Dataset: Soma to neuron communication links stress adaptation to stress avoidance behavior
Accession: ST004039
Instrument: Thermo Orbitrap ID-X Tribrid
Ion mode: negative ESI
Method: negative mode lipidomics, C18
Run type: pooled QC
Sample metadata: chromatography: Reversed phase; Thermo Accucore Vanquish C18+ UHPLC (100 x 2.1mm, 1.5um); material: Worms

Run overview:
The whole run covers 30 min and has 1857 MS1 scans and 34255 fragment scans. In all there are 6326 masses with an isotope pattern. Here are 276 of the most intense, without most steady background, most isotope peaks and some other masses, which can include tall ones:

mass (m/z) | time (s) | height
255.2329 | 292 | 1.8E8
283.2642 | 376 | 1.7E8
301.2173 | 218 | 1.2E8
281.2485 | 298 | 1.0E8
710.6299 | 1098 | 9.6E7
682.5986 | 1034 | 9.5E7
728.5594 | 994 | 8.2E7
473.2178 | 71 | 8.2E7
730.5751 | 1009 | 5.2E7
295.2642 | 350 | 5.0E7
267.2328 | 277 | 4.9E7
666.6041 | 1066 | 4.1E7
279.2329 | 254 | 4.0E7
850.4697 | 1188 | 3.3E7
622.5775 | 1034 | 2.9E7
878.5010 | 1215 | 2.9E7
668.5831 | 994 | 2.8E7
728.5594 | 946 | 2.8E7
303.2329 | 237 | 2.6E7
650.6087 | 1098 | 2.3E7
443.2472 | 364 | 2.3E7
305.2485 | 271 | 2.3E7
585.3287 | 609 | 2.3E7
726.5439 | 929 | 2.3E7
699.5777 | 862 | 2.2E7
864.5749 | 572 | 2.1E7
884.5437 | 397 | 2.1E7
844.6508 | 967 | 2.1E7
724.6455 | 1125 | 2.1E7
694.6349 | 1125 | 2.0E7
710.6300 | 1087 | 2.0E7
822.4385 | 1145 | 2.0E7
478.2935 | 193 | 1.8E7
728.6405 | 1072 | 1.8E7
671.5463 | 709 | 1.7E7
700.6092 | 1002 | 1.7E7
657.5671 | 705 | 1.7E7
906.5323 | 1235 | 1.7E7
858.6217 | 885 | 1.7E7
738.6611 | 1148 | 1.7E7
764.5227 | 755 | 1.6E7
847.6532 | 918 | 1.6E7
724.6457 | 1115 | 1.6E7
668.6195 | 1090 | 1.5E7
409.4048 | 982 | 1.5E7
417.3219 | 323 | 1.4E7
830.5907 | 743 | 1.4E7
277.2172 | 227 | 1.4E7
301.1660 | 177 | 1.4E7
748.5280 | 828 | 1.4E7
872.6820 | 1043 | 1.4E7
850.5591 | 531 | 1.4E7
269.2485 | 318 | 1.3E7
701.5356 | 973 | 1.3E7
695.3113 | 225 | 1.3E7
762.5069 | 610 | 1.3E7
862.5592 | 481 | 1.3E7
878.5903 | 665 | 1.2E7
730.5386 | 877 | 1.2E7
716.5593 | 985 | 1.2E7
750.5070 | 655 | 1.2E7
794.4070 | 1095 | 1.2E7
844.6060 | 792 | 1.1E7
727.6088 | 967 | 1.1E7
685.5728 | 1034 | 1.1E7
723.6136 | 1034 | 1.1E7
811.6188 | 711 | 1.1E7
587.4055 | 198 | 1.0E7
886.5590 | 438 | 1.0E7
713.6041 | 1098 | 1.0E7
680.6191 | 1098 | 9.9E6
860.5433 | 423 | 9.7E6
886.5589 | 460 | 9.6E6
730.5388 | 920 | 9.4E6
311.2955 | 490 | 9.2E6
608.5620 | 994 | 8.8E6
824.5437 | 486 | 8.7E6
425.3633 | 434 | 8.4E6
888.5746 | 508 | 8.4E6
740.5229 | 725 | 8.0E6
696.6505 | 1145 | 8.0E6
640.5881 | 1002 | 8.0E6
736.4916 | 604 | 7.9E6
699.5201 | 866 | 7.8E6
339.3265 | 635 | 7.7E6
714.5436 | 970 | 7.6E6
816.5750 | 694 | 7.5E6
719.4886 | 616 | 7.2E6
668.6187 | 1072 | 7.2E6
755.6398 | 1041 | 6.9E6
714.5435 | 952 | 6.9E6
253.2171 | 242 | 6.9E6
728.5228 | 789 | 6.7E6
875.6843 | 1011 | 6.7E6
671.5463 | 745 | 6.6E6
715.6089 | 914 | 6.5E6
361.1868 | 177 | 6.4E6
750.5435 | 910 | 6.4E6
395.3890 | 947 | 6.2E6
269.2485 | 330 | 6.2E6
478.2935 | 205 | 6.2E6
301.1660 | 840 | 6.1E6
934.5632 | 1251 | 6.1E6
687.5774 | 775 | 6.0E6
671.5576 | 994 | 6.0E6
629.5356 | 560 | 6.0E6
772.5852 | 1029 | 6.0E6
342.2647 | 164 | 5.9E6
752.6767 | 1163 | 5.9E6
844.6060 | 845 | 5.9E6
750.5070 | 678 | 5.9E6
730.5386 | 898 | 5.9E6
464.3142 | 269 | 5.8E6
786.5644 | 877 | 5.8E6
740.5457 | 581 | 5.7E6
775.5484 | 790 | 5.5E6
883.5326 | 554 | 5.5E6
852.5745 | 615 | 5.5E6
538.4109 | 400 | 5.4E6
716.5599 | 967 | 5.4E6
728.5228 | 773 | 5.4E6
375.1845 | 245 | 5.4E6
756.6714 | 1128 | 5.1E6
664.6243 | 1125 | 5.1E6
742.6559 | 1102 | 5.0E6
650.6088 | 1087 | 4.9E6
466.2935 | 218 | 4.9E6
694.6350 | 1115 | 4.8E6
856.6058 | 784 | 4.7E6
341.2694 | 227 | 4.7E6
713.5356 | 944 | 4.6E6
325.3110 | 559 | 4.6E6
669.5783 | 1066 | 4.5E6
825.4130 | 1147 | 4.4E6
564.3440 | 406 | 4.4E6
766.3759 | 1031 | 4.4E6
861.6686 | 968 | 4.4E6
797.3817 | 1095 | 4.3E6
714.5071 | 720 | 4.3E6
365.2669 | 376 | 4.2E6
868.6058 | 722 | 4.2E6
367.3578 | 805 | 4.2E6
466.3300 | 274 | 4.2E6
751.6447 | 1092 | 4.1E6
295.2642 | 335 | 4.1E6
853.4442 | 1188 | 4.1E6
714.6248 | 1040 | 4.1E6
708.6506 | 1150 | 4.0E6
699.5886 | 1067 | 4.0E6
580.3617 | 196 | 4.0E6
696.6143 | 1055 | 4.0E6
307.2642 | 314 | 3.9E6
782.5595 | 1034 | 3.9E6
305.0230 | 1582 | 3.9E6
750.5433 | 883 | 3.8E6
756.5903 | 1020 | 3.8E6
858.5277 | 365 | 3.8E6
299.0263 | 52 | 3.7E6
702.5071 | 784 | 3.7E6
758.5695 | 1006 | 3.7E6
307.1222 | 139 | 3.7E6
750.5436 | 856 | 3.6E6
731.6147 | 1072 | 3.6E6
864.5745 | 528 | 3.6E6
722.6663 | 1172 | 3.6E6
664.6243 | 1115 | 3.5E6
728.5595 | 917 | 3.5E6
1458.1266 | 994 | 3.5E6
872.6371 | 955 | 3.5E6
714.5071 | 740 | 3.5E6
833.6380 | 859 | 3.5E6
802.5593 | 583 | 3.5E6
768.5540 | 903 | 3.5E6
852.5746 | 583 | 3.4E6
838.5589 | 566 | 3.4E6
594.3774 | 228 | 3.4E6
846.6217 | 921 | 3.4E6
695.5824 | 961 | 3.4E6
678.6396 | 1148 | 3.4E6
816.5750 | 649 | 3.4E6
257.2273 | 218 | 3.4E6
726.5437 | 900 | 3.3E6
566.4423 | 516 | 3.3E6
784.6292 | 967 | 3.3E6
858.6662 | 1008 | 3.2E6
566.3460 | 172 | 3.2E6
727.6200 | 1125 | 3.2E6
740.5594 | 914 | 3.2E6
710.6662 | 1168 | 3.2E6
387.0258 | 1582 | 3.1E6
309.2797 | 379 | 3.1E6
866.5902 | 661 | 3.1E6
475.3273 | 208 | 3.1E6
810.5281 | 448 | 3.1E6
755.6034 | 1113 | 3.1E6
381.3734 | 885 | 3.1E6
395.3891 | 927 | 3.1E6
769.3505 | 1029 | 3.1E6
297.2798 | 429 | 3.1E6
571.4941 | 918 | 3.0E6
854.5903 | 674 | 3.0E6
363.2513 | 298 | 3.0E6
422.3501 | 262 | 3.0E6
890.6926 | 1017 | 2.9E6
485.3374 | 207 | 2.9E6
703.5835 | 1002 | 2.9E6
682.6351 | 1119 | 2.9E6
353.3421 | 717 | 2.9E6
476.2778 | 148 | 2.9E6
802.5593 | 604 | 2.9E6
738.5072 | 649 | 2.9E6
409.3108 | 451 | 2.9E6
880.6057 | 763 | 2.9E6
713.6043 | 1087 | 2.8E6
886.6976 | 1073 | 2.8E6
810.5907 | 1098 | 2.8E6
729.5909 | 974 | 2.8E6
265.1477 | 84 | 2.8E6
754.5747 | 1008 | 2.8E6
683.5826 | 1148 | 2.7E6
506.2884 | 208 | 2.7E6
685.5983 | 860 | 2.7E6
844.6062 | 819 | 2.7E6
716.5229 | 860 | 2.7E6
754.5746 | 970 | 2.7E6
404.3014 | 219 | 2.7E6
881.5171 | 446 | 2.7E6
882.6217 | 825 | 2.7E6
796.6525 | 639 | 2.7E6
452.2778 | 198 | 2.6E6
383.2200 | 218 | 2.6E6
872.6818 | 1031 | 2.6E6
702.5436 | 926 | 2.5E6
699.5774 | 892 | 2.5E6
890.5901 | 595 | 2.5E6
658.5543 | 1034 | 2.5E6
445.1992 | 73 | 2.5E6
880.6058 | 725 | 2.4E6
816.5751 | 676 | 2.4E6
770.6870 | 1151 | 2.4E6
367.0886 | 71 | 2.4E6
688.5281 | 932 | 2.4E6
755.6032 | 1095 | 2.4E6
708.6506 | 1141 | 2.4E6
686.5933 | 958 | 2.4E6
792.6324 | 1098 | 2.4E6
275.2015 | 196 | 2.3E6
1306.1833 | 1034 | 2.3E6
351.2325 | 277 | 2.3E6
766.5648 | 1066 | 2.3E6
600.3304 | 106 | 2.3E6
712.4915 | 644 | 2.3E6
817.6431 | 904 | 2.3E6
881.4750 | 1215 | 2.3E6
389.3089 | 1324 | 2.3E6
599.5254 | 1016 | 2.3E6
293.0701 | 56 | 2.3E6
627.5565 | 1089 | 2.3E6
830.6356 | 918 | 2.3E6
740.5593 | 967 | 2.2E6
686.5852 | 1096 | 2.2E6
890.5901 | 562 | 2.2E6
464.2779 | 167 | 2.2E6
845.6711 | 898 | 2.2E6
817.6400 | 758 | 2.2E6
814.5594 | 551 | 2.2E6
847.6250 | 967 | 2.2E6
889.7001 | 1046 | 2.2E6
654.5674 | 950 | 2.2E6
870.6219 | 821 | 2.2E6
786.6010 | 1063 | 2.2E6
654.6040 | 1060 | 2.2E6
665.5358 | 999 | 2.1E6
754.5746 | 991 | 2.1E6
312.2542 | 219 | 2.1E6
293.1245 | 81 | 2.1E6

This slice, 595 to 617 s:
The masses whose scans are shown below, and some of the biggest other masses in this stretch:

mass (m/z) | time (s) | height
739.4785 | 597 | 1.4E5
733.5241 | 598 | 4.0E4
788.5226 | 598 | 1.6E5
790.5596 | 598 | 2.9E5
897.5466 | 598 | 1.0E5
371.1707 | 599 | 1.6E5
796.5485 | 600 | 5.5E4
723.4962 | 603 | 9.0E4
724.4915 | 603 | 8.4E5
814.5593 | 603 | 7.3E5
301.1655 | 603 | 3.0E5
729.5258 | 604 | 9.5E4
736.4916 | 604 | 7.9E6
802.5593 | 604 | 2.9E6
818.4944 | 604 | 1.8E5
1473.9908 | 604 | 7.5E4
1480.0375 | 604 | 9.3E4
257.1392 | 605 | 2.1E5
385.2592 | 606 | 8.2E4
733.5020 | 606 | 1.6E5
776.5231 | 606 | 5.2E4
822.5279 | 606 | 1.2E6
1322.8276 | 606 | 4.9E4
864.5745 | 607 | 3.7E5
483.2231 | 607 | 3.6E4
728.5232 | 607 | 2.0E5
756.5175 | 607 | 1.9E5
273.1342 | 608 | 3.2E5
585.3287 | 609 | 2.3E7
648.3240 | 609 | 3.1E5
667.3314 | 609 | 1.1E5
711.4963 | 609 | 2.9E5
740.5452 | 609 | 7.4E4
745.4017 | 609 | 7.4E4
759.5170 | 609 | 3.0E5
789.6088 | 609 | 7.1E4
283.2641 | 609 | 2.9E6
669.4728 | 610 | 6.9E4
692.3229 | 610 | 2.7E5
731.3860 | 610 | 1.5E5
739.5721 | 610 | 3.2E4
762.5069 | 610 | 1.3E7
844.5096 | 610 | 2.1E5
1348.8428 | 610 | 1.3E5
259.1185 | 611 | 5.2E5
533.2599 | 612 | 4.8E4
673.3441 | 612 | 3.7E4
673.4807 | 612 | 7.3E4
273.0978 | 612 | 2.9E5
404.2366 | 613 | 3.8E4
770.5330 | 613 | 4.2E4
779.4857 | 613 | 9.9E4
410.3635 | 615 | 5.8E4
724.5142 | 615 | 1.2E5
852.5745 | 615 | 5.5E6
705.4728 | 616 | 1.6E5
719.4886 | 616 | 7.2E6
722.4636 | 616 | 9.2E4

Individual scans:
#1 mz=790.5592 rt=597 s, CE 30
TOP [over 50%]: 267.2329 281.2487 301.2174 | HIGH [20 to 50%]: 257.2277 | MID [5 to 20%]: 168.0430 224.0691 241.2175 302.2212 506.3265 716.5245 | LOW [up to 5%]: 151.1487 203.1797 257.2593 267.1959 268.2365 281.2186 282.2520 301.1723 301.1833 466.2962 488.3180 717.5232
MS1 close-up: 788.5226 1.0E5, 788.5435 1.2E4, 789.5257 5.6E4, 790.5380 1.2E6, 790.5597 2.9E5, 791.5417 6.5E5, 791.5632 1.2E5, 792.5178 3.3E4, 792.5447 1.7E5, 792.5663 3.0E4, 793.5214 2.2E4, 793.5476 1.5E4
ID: Composition C42H81NO10P-; not identified further. Likely class: Glycerophospholipids.

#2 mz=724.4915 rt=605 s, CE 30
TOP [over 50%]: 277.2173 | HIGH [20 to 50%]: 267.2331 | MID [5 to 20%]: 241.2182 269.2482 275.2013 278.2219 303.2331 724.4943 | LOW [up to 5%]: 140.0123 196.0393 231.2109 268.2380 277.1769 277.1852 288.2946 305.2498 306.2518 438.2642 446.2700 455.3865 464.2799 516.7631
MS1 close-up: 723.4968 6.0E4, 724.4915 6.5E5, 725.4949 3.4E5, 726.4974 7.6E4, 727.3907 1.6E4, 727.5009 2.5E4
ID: [M-H]- of PE 17:1_18:3, C40H72NO8P (rule-based lipid annotation).

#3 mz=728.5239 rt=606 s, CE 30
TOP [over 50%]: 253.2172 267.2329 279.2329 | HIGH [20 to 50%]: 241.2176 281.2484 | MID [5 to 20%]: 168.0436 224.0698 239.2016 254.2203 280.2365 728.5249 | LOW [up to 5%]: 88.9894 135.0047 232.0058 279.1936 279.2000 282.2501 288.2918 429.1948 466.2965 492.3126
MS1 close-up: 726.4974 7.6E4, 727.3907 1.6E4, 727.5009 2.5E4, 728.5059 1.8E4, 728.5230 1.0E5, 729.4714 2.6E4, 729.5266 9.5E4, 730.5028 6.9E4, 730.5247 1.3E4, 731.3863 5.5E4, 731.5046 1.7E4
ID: Likely formula C40H76NO8P ([M-H]-, ion C40H75NO8P-).

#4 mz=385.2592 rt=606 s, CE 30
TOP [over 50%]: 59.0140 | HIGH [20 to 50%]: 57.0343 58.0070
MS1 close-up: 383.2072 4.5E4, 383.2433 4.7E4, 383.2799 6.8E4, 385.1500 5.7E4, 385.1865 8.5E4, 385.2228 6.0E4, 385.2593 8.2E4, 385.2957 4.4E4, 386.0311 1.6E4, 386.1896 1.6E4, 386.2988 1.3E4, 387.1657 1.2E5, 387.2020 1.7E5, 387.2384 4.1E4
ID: Composition C21H37O6-; not identified further.

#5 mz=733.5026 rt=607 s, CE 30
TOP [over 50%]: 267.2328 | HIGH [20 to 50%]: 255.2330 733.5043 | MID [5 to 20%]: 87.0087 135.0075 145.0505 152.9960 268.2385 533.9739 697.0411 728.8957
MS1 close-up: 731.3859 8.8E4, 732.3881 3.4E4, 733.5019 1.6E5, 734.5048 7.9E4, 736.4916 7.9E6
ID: Lipid: PG 16:0_17:1 (C39H75O10P, [M-H]-).

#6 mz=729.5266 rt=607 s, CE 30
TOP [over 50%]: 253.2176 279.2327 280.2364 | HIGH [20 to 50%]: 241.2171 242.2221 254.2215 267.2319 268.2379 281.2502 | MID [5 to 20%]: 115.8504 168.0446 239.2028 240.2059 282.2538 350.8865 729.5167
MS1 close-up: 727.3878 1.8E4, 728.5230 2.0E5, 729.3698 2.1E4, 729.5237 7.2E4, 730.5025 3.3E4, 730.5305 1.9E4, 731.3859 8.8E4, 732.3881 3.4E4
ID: Ion formula probably C40H75NO8P-.

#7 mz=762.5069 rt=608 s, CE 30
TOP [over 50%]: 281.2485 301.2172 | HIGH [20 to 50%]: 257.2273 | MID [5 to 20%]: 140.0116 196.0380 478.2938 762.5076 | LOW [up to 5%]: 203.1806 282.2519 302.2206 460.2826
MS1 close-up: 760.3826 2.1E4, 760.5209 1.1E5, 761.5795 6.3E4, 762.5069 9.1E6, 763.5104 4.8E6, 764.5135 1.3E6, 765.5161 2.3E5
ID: Level 3: PE 18:1_20:5 | C43H74NO8P | [M-H]-.

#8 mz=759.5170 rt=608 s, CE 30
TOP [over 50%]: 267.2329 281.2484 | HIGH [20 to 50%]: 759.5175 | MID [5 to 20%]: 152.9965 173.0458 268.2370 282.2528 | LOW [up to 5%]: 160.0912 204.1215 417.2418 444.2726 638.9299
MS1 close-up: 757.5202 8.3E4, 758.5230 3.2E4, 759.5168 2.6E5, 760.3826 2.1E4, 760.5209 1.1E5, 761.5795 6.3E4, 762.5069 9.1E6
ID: phosphatidylglycerol (or its isomer BMP); PG 17:1_18:1; C41H77O10P; [M-H]-. Double-bond positions are not determined.

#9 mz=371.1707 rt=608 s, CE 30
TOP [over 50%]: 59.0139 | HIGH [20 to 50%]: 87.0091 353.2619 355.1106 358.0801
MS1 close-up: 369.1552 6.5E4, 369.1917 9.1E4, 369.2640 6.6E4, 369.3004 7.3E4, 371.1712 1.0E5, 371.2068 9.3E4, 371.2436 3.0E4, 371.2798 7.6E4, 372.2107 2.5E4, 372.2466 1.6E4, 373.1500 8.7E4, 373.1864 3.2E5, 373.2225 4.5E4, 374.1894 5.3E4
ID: Composition C18H27O8-; not identified further.

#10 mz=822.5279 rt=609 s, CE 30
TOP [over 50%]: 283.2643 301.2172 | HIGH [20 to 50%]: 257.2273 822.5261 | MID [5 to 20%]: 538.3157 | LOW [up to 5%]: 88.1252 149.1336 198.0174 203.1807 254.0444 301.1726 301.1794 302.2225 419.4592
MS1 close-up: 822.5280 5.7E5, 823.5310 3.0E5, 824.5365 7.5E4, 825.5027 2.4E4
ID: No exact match. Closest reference: PE 38:5 ([M-H]- 764.5236), shifted by +58.0055 (+C2H2O2). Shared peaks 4, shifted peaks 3. Formula C45H78NO10P, [M-H]-.

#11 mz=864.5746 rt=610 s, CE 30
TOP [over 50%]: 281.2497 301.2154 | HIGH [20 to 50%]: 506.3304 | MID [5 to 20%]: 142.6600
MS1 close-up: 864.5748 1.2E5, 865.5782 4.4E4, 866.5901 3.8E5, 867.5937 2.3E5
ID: Composition C48H83NO10P-; not identified further.

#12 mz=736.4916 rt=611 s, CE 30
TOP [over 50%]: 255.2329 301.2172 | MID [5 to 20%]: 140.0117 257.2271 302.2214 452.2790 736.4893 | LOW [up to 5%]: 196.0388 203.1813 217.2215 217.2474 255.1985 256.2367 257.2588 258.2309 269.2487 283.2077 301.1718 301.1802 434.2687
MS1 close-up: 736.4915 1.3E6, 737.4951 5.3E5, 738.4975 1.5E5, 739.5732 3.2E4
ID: Fragments are those of a phosphatidylethanolamine. Mass fits PE 16:0_20:5, C41H72NO8P, as [M-H]-.

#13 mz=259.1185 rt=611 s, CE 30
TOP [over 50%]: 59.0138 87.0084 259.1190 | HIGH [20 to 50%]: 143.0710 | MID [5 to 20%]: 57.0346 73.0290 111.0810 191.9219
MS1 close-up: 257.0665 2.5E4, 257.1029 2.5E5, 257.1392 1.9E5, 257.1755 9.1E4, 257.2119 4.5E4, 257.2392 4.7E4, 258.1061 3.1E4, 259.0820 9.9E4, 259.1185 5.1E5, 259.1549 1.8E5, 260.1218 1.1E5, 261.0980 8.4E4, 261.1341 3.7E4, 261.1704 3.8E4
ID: Composition C12H19O6-; not identified further.

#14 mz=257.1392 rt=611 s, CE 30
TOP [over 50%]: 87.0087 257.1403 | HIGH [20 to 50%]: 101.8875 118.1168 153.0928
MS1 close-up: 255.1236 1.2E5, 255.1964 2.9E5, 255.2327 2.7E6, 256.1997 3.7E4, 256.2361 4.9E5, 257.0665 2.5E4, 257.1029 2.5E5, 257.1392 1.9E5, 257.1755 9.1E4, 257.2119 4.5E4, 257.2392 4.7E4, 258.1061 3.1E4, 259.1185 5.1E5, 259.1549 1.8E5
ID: Composition C13H21O5-; not identified further.

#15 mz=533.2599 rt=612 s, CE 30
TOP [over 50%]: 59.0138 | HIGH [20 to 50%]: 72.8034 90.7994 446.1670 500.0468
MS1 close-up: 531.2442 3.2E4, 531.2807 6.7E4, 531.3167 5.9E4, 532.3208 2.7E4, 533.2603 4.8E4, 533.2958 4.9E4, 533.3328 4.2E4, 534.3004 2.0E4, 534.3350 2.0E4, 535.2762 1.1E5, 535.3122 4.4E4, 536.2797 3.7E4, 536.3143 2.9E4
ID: Ion formula probably C25H41O12-. This ion alone may not settle the call. Much of the strong signal is not assigned to this ion. The spectrum may be mixed.

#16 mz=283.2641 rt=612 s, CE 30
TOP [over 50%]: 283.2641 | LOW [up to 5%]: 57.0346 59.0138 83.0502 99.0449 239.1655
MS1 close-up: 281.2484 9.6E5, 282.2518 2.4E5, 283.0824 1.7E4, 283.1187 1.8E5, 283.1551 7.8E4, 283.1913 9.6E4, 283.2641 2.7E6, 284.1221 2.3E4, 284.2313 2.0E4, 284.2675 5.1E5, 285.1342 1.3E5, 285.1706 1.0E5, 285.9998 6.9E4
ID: Composition C18H35O2-; not identified further. Likely class: Fatty Acyls. Possibly formed in the source.

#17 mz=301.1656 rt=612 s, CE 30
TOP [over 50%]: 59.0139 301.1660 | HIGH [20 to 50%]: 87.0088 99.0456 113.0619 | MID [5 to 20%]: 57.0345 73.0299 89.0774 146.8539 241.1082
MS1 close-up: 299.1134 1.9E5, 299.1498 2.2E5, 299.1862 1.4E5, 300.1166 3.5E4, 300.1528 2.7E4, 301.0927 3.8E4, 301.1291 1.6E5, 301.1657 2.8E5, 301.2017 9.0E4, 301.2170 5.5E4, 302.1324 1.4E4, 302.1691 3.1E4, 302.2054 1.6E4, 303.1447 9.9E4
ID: Composition C15H25O6-; not identified further.

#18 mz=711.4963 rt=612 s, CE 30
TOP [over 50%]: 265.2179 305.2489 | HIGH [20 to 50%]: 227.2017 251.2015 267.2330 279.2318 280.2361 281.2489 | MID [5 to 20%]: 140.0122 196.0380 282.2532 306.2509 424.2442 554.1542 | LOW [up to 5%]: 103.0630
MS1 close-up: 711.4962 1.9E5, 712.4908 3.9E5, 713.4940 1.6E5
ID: Likely formula C40H73O8P ([M-H]-, ion C40H72O8P-). Likely class: Glycerophospholipids.

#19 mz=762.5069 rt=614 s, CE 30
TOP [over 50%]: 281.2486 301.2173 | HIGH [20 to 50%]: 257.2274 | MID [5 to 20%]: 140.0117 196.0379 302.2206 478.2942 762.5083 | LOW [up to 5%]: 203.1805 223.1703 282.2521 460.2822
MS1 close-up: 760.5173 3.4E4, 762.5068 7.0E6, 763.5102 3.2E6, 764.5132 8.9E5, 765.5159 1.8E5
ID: [M-H]- of PE 18:1_20:5, C43H74NO8P (rule-based lipid annotation).

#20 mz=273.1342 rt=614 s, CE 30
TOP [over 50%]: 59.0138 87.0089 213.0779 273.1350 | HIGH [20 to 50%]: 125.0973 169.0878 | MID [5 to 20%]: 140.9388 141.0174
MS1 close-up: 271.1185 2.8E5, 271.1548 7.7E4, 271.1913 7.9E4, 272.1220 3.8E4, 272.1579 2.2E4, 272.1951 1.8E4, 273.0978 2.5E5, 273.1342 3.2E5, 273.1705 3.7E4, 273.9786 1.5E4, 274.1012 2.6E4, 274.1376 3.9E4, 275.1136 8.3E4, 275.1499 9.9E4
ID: Composition C13H21O6-; not identified further.

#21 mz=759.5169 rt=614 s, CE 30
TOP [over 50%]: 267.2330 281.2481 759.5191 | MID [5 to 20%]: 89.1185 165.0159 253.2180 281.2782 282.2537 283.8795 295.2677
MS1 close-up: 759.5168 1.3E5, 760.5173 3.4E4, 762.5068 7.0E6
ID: Likely formula C41H77O10P ([M-H]-, ion C41H76O10P-).

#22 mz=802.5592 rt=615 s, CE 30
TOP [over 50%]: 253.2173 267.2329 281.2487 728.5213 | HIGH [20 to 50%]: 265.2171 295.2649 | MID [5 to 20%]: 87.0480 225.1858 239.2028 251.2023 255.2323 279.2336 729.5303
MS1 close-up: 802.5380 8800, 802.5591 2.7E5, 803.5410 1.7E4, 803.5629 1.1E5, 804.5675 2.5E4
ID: The fragments point to phosphatidylcholine: PC 16:1_17:1, C41H78NO8P, [M+CH3COO]-.

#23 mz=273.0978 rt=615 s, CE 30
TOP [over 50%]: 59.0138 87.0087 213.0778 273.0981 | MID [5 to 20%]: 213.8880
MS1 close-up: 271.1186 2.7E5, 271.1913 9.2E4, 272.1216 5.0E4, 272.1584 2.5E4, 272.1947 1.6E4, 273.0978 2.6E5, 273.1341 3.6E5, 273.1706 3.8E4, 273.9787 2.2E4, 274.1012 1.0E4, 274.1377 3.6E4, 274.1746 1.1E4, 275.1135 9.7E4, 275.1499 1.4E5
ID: Composition C12H17O7-; not identified further.

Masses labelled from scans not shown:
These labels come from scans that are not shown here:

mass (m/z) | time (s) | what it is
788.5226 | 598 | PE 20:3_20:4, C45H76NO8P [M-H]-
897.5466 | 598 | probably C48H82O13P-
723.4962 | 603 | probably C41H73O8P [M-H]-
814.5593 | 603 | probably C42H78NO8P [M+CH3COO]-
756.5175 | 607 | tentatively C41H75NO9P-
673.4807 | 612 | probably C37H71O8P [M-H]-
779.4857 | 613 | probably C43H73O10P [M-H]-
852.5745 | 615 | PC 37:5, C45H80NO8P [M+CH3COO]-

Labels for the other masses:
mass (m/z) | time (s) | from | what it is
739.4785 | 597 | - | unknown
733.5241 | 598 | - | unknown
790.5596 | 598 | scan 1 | C42H81NO10P-
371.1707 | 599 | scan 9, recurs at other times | C18H27O8- (perhaps background, or a peak's tail)
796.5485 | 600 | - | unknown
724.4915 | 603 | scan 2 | PE 17:1_18:3, C40H72NO8P [M-H]-
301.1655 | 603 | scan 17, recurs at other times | C15H25O6- (perhaps background, or a peak's tail)
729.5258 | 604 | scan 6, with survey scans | probably an isotope peak of 728.5232
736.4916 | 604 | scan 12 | PE 16:0_20:5, C41H72NO8P [M-H]-
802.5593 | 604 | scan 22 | PC 16:1_17:1, C41H78NO8P [M+CH3COO]-
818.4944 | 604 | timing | probably [M-H+CH3COONa]- of the molecule that gives 736.4916 (PE 16:0_20:5)
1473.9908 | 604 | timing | probably [2M-H]- of the molecule that gives 736.4916 (PE 16:0_20:5)
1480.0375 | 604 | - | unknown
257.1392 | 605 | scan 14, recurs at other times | C13H21O5- (perhaps background, or a peak's tail)
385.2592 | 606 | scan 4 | C21H37O6-
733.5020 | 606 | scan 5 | PG 16:0_17:1 or its isomer BMP, C39H75O10P [M-H]-
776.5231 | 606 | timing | probably [M+Na-2H]- of the molecule that gives 814.5593 (C42H78NO8P)
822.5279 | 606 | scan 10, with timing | probably C45H78NO10P [M-H]-, though it may just be [M-H+HCOONa]- of the molecule that gives 814.5593 (C42H78NO8P)
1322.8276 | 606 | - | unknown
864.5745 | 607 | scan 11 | probably C48H83NO10P-
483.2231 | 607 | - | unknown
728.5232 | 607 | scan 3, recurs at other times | probably C40H76NO8P [M-H]- (perhaps background, or a peak's tail)
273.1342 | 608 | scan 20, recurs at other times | C13H21O6- (perhaps background, or a peak's tail)
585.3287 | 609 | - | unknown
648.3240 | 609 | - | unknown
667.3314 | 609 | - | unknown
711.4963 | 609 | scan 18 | probably C40H73O8P [M-H]-
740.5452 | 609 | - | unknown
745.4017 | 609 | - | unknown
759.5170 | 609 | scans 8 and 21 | PG 17:1_18:1 or its isomer BMP, C41H77O10P [M-H]-
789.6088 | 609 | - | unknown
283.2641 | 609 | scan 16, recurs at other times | C18H35O2- (perhaps background, or a peak's tail)
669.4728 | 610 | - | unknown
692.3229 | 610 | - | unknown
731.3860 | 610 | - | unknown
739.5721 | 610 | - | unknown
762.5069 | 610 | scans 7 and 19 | PE 18:1_20:5, C43H74NO8P [M-H]-
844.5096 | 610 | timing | probably [M-H+CH3COONa]- of the molecule that gives 762.5069 (PE 18:1_20:5)
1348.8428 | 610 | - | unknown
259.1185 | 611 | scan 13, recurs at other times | C12H19O6- (perhaps background, or a peak's tail)
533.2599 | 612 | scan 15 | tentatively C25H41O12- (the spectrum may be mixed)
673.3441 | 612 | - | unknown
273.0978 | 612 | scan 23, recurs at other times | C12H17O7- (perhaps background, or a peak's tail)
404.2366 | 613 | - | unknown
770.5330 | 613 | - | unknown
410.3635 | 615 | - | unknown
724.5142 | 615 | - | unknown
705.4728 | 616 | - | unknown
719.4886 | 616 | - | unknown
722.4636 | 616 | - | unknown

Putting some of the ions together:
- At 603 s, 2 masses probably come from one molecule, C42H78NO8P: 814.5593 [M+CH3COO]- and 776.5231 [M+Na-2H]-.
- At 604 s, 3 masses probably come from one molecule, PE 16:0_20:5 (C41H72NO8P): 736.4916 [M-H]-, 818.4944 [M-H+CH3COONa]- and 1473.9908 [2M-H]-.
- At 610 s, 2 masses probably come from one molecule, PE 18:1_20:5 (C43H74NO8P): 762.5069 [M-H]- and 844.5096 [M-H+CH3COONa]-.